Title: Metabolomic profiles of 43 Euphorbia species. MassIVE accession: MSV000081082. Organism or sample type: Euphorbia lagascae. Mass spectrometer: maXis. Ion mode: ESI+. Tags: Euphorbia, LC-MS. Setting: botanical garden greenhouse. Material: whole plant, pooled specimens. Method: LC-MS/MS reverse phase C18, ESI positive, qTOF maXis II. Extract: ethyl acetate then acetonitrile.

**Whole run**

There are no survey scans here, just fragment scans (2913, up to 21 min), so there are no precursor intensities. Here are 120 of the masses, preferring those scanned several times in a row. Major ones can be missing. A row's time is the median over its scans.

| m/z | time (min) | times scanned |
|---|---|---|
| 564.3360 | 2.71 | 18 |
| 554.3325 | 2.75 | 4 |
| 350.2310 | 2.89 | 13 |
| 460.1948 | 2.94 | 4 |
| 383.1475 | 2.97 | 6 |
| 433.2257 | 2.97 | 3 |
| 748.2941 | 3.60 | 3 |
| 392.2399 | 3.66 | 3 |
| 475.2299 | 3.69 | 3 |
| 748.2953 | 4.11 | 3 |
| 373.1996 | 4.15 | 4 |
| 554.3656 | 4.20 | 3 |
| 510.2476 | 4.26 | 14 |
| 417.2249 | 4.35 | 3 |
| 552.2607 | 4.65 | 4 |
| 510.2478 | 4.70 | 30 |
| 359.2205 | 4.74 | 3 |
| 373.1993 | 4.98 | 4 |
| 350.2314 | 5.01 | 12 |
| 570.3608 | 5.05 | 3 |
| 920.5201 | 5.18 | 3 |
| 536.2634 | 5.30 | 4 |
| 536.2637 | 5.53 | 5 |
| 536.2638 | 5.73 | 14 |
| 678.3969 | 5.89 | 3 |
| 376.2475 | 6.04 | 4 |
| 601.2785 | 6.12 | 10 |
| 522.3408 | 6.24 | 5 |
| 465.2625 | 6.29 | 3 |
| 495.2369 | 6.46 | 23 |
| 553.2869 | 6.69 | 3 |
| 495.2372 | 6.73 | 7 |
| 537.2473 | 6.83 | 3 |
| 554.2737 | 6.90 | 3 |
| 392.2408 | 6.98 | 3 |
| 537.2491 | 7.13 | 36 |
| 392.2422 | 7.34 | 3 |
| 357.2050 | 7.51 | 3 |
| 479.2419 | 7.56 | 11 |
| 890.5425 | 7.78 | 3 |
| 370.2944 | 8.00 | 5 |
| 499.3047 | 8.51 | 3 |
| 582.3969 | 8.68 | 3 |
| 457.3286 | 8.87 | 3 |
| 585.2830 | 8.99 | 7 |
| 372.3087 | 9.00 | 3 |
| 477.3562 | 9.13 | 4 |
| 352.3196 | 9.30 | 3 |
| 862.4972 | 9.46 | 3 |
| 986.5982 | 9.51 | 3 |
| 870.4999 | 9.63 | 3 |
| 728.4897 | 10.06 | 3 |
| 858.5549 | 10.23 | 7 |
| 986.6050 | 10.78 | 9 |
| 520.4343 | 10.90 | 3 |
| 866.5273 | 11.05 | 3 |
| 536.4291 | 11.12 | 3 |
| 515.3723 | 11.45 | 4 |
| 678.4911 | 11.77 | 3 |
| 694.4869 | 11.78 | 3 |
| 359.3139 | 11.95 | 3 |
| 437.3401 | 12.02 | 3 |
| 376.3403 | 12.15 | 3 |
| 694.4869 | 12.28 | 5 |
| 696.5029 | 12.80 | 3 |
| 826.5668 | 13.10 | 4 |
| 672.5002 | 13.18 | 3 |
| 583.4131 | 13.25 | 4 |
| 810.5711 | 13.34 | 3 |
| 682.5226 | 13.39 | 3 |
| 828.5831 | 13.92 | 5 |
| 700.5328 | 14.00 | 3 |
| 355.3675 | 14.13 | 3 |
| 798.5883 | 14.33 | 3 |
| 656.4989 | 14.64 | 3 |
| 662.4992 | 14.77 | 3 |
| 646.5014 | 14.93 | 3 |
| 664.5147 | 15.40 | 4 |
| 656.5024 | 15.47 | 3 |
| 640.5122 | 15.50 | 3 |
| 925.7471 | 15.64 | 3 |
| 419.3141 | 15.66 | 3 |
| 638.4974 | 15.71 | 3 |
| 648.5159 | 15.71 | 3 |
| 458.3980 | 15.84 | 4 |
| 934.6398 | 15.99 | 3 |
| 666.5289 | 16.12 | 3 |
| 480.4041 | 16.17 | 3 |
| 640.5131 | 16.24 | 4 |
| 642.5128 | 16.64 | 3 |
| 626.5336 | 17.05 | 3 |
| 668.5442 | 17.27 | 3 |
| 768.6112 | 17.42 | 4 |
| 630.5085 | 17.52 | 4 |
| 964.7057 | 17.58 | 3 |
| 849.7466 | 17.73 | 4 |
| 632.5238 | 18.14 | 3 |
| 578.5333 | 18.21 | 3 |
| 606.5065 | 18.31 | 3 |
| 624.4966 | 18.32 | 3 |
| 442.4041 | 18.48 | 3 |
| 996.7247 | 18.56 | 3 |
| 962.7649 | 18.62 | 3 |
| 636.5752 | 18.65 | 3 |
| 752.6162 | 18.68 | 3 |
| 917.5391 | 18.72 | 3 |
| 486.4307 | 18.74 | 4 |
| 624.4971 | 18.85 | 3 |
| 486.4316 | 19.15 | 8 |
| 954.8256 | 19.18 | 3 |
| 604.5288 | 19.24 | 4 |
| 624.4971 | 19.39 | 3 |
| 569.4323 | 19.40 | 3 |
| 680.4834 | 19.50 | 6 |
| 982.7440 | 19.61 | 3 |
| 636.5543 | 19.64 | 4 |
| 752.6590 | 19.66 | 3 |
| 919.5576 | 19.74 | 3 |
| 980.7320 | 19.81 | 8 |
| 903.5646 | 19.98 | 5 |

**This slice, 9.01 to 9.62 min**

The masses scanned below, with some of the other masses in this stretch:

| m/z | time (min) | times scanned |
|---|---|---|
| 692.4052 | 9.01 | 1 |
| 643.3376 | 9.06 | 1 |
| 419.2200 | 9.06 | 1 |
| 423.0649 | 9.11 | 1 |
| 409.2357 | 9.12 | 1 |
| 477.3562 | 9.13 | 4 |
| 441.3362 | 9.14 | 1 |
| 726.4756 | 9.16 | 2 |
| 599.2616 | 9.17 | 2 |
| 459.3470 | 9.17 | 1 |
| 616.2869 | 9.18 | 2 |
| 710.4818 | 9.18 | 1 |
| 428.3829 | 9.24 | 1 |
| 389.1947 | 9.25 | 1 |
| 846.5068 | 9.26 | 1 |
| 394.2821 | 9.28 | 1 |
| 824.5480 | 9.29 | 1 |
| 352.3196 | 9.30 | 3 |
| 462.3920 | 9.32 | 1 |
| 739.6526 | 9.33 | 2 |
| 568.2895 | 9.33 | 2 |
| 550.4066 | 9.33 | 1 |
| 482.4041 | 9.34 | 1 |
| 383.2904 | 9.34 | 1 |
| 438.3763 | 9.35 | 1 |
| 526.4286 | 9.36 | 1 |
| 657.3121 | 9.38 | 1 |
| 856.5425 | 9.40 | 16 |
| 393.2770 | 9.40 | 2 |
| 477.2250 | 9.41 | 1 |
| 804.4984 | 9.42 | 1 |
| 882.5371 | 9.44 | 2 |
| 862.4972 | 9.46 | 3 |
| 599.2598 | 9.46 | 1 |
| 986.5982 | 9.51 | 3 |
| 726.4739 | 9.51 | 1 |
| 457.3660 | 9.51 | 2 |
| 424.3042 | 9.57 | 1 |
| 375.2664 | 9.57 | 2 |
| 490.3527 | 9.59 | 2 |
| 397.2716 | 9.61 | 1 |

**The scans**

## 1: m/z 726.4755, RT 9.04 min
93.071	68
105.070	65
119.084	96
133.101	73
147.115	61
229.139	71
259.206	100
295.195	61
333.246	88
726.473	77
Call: Best ion formula, uncertain: C39H68NO11+.

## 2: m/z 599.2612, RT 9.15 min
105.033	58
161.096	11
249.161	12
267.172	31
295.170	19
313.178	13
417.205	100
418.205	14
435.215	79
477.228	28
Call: Ion formula C36H39O8+; adduct and structure open. This ion alone may not settle the call.
Peak formulas, by exact mass: 435.215 = C27H31O5+ (loss of C9H8O3); 417.205 = C27H29O4+ (loss of C9H10O4); 313.178 = C20H25O3+; 267.172 = C19H23O+; 249.161 = C19H21+; 161.096 = C11H13O+; 105.033 = C7H5O+

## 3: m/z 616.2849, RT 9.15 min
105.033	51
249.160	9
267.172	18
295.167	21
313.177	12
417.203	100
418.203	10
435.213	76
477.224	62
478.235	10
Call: Ion C36H42NO8+, likely [M+NH4]+ of C36H38O8; structure open. Class: Prenol lipids.
Peak formulas, by exact mass: 478.235 = C32H32NO3+ (loss of C4H10O5); 477.224 = C29H33O6+ (loss of C7H9NO2); 435.213 = C27H31O5+ (loss of C9H11NO3); 417.203 = C27H29O4+ (loss of C9H13NO4); 313.177 = C20H25O3+; 295.167 = C20H23O2+; 267.172 = C19H23O+; 249.160 = C19H21+; 105.033 = C7H5O+

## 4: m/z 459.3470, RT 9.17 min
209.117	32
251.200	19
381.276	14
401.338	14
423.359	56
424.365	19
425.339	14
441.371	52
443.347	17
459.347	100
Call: Unassigned.

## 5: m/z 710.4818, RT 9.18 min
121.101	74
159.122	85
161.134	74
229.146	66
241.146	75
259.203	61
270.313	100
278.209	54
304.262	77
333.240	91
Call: Low-mass fragments fit 159.122 C6H15N4O+.

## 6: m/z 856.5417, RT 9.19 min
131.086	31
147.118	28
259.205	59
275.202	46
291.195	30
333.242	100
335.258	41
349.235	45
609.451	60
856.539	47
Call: Unassigned.

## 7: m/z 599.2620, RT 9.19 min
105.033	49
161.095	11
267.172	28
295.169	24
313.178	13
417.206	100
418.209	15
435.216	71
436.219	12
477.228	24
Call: Elutes with scan 3, and the two masses fit one molecule, C36H38O8, as [M+NH4]+ there and [M+H]+ here. That would make the ion C36H39O8+.

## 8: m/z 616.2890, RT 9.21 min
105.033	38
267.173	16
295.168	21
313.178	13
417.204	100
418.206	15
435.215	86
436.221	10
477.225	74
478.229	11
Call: Ion C36H42NO8+, likely [M+NH4]+ of C36H38O8; structure open. Class: Prenol lipids.
Peak formulas, by exact mass: 477.225 = C29H33O6+ (loss of C7H9NO2); 435.215 = C27H31O5+ (loss of C9H11NO3); 417.204 = C27H29O4+ (loss of C9H13NO4); 313.178 = C20H25O3+; 295.168 = C20H23O2+; 267.173 = C19H23O+; 105.033 = C7H5O+

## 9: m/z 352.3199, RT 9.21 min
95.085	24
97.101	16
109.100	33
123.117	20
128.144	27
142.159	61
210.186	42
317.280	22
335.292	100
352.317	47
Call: Ion formula C22H42NO2+; adduct and structure open.
Peak formulas, by exact mass: 352.317 = C22H42NO2+ precursor; 335.292 = C22H39O2+ (loss of NH3); 317.280 = C22H37O+ (loss of H2O + NH3); 123.117 = C9H15+; 109.100 = C8H13+; 97.101 = C7H13+; 95.085 = C7H11+

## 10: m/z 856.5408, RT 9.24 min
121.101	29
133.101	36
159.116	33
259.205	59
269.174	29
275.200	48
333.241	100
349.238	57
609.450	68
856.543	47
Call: Low-mass fragments fit 159.116 C12H15+.

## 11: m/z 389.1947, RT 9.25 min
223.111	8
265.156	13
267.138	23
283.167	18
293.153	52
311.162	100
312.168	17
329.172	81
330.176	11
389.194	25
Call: Ion C22H29O6+, likely [M+H]+ of C22H28O6; structure open. Class: Prenol lipids.
Peak formulas, by exact mass: 389.194 = C22H29O6+ precursor; 329.172 = C20H25O4+ (loss of C2H4O2); 311.162 = C20H23O3+ (loss of C2H6O3); 293.153 = C20H21O2+; 283.167 = C19H23O2+ (loss of C3H6O4); 265.156 = C19H21O+ (loss of C3H8O5); 223.111 = C16H15O+ (loss of C6H14O5)

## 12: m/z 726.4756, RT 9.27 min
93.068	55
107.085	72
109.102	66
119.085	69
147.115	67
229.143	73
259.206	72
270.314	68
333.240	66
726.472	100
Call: Ion formula C39H68NO11+; adduct and structure open.
Peak formulas, by exact mass: 726.472 = C39H68NO11+ precursor; 333.240 = C21H33O3+; 270.314 = C18H40N+; 229.143 = C15H19NO+•; 119.085 = C9H11+; 107.085 = C8H11+; 93.068 = C7H9+

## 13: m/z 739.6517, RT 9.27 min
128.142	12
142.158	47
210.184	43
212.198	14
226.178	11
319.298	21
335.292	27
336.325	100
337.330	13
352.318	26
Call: Low-mass fragments fit 142.158 C9H20N+, 128.142 C8H18N+.

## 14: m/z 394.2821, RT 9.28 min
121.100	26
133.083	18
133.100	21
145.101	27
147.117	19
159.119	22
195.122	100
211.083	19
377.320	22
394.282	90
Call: Best ion formula, uncertain: C27H37O2+. What was isolated is the M+1 isotope of that ion.

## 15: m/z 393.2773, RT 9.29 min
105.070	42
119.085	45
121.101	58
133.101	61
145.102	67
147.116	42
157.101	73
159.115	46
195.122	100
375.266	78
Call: Ion C27H37O2+, likely [M+H]+ of C27H36O2; structure open. Class: Prenol lipids.
Peak formulas, by exact mass: 375.266 = C27H35O+ (loss of H2O); 159.115 = C12H15+; 157.101 = C12H13+; 119.085 = C9H11+; 105.070 = C8H9+
Ranked candidates for C27H36O2 [M+H]+: 3-hydroxy-10'-apo-alpha-carotenal, CC(C=CC=O)=CC=CC=C(C)C=CC=C(C)C=CC1C(C)=CC(O)CC1(C)C: 0.19; something else: 0.81

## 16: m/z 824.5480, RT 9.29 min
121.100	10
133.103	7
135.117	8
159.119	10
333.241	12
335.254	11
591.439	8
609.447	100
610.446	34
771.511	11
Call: No annotation.

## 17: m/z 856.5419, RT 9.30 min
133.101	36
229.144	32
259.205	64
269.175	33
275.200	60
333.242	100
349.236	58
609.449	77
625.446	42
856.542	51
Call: Unknown.

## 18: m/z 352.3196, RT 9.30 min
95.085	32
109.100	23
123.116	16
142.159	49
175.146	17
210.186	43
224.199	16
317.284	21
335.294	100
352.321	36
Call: Ion formula C22H42NO2+; adduct and structure open.
Peak formulas, by exact mass: 352.321 = C22H42NO2+ precursor; 335.294 = C22H39O2+ (loss of NH3); 224.199 = C14H26NO+ (loss of C8H16O); 175.146 = C13H19+; 123.116 = C9H15+; 109.100 = C8H13+; 95.085 = C7H11+

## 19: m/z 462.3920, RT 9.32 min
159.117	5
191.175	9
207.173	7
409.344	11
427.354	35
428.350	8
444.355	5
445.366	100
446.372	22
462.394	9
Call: Ion formula C29H52NO3+; adduct and structure open.
Peak formulas, by exact mass: 462.394 = C29H52NO3+ precursor; 446.372 = C29H50O3+•; 445.366 = C29H49O3+ (loss of NH3); 428.350 = C28H46NO2+; 427.354 = C29H47O2+ (loss of H2O + NH3); 409.344 = C29H45O+ (loss of 2 H2O + NH3); 207.173 = C14H23O+

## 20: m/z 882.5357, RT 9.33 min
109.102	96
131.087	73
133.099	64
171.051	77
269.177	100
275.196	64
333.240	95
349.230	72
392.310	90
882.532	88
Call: Not annotated.

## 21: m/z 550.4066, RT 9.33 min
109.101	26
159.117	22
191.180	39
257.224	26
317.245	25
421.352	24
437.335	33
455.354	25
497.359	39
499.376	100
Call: Best ion formula, uncertain: C32H56NO6+.

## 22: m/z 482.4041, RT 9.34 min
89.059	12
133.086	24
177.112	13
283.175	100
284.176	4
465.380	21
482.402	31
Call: Ion C25H56NO7+, likely [M+NH4]+ of C25H52O7; structure open. Class: Organooxygen compounds.
Peak formulas, by exact mass: 482.402 = C25H56NO7+ precursor; 283.175 = C12H27O7+ (loss of C13H29N)
Ranked candidates for C25H52O7 [M+NH4]+: CCCCCCCCCCCCCOCCOCCOCCOCCOCCOCCO: 0.22; CCCCCCCCCCCC(C)OCCOCCOCCOCCOCCOCCO (in silico): 0.10; something else: 0.68

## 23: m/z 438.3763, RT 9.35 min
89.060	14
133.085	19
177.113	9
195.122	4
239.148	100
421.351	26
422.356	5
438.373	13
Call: Ion C23H52NO6+, likely [M+NH4]+ of C23H48O6; structure open. Class: Organooxygen compounds.
Peak formulas, by exact mass: 438.373 = C23H52NO6+ precursor; 421.351 = C23H49O6+ (loss of NH3); 239.148 = C10H23O6+ (loss of C13H29N); 195.122 = C8H19O5+
Ranked candidates for C23H48O6 [M+NH4]+: 2-[2-[2-[2-(2-tridecoxyethoxy)ethoxy]ethoxy]ethoxy]ethanol, CCCCCCCCCCCCCOCCOCCOCCOCCOCCO: 0.16; CCCCCCCCCCCC(C)OCCOCCOCCOCCOCCO (in silico): 0.12; something else: 0.72

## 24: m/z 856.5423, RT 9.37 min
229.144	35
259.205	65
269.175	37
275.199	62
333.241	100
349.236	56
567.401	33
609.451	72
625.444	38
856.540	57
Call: Unassigned.

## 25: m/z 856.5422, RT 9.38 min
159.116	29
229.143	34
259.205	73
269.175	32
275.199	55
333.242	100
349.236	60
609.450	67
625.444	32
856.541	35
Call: Low-mass fragments fit 159.116 C12H15+.

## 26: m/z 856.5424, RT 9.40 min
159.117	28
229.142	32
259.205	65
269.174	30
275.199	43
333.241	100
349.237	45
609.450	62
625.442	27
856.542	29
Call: No confident match or formula.

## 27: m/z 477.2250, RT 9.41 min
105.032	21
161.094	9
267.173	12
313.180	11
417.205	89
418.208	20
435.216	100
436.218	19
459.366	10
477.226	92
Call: Tentative formulas, best first: C25H34KN4O3+, score 0.71. If right, neutral C25H34N4O3, [M+K]+. Assuming C25H34KN4O3+: assigned ions: 267.173 C19H23O+, 105.032 C7H5O+.

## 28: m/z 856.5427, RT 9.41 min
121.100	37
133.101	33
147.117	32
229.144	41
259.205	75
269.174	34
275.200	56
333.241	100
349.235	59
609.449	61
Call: Not annotated.

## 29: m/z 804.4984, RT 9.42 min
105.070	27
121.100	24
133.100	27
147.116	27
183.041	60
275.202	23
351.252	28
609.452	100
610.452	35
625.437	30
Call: Low-mass fragments fit 105.070 C8H9+.

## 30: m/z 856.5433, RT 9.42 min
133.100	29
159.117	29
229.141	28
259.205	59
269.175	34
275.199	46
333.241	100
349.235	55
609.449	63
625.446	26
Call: Unknown.

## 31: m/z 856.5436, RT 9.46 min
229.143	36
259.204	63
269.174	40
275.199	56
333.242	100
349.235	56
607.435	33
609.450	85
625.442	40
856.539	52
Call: No confident match or formula.

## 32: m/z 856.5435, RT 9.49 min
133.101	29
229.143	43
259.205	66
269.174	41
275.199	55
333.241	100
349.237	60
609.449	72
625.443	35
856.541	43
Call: Unassigned.

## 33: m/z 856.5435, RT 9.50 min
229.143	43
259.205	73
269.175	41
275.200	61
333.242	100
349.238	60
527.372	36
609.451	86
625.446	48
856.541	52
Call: Not annotated.

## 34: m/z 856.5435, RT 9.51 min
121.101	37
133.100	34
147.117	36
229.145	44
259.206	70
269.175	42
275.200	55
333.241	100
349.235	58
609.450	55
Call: Not annotated.

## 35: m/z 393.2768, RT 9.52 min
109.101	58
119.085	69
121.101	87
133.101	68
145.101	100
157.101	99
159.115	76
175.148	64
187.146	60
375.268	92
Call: Ion formula C27H37O2+; adduct and structure open.
Peak formulas, by exact mass: 187.146 = C14H19+; 159.115 = C12H15+; 157.101 = C12H13+; 145.101 = C11H13+; 119.085 = C9H11+; 109.101 = C8H13+

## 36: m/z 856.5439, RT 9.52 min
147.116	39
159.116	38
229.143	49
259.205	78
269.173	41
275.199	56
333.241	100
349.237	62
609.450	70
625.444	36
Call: Low-mass fragments fit 159.116 C12H15+.

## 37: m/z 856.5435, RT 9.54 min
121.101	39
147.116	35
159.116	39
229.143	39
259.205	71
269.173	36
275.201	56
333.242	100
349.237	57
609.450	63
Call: Low-mass fragments fit 159.116 C12H15+.

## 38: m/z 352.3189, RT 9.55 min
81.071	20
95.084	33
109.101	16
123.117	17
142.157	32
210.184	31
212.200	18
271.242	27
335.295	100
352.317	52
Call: Best ion formula, uncertain: C22H42NO2+.

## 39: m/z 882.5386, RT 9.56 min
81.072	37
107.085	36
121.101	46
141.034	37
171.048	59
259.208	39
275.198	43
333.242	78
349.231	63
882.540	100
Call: Low-mass fragments fit 107.085 C8H11+.

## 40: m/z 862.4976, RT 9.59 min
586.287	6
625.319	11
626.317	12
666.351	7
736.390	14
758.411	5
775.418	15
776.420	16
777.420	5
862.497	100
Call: Not annotated.

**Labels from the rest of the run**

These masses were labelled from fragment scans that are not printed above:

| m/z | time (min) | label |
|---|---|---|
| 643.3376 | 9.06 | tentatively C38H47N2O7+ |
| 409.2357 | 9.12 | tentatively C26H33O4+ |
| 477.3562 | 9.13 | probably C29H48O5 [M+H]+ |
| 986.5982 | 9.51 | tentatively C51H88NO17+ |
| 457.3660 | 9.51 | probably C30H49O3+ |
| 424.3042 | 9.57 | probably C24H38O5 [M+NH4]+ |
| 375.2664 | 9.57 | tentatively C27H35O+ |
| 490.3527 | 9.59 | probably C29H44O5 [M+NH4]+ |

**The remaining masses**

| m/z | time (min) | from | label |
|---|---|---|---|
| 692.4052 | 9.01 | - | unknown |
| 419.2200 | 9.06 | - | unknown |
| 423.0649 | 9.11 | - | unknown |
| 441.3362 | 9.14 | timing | probably [M+H-2H2O]+ of the molecule that gives 477.3562 (C29H48O5) |
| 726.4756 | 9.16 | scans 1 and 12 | tentatively C39H68NO11+ |
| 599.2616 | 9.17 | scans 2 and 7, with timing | probably [M+H]+ of the molecule that gives 616.2869 (C36H38O8) |
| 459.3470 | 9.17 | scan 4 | unknown |
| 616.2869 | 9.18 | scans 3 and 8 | probably C36H38O8 [M+NH4]+ |
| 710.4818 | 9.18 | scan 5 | unknown |
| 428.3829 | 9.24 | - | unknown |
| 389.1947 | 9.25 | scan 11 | probably C22H28O6 [M+H]+ |
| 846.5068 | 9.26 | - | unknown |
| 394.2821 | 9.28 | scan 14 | perhaps an isotope peak of C27H37O2+ |
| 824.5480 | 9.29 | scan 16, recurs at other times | unknown (perhaps background, or a peak's tail) |
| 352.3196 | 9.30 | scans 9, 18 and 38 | C22H42NO2+ |
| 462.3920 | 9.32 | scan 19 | C29H52NO3+ |
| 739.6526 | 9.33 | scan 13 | unknown |
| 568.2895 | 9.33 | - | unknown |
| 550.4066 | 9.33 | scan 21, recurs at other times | tentatively C32H56NO6+ (perhaps background, or a peak's tail) |
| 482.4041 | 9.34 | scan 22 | probably C25H52O7 [M+NH4]+ |
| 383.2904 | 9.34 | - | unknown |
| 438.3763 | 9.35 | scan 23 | probably C23H48O6 [M+NH4]+ |
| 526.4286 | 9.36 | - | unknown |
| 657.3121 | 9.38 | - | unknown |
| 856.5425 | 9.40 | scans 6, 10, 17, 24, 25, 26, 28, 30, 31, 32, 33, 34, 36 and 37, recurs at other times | unknown (perhaps background, or a peak's tail) |
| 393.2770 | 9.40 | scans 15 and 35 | probably C27H36O2 [M+H]+ |
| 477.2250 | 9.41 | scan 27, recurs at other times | unknown (perhaps background, or a peak's tail) |
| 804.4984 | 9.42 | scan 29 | unknown |
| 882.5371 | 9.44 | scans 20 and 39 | unknown |
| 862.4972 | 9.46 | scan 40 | unknown |
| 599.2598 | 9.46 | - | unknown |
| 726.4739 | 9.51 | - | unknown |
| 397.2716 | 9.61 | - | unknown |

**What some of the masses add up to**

- At 9.13 min, 2 masses probably come from one molecule, C29H48O5: 477.3562 [M+H]+ and 441.3362 [M+H-2H2O]+.
- At 9.18 min, 2 masses probably come from one molecule, C36H38O8: 616.2869 [M+NH4]+ and 599.2616 [M+H]+.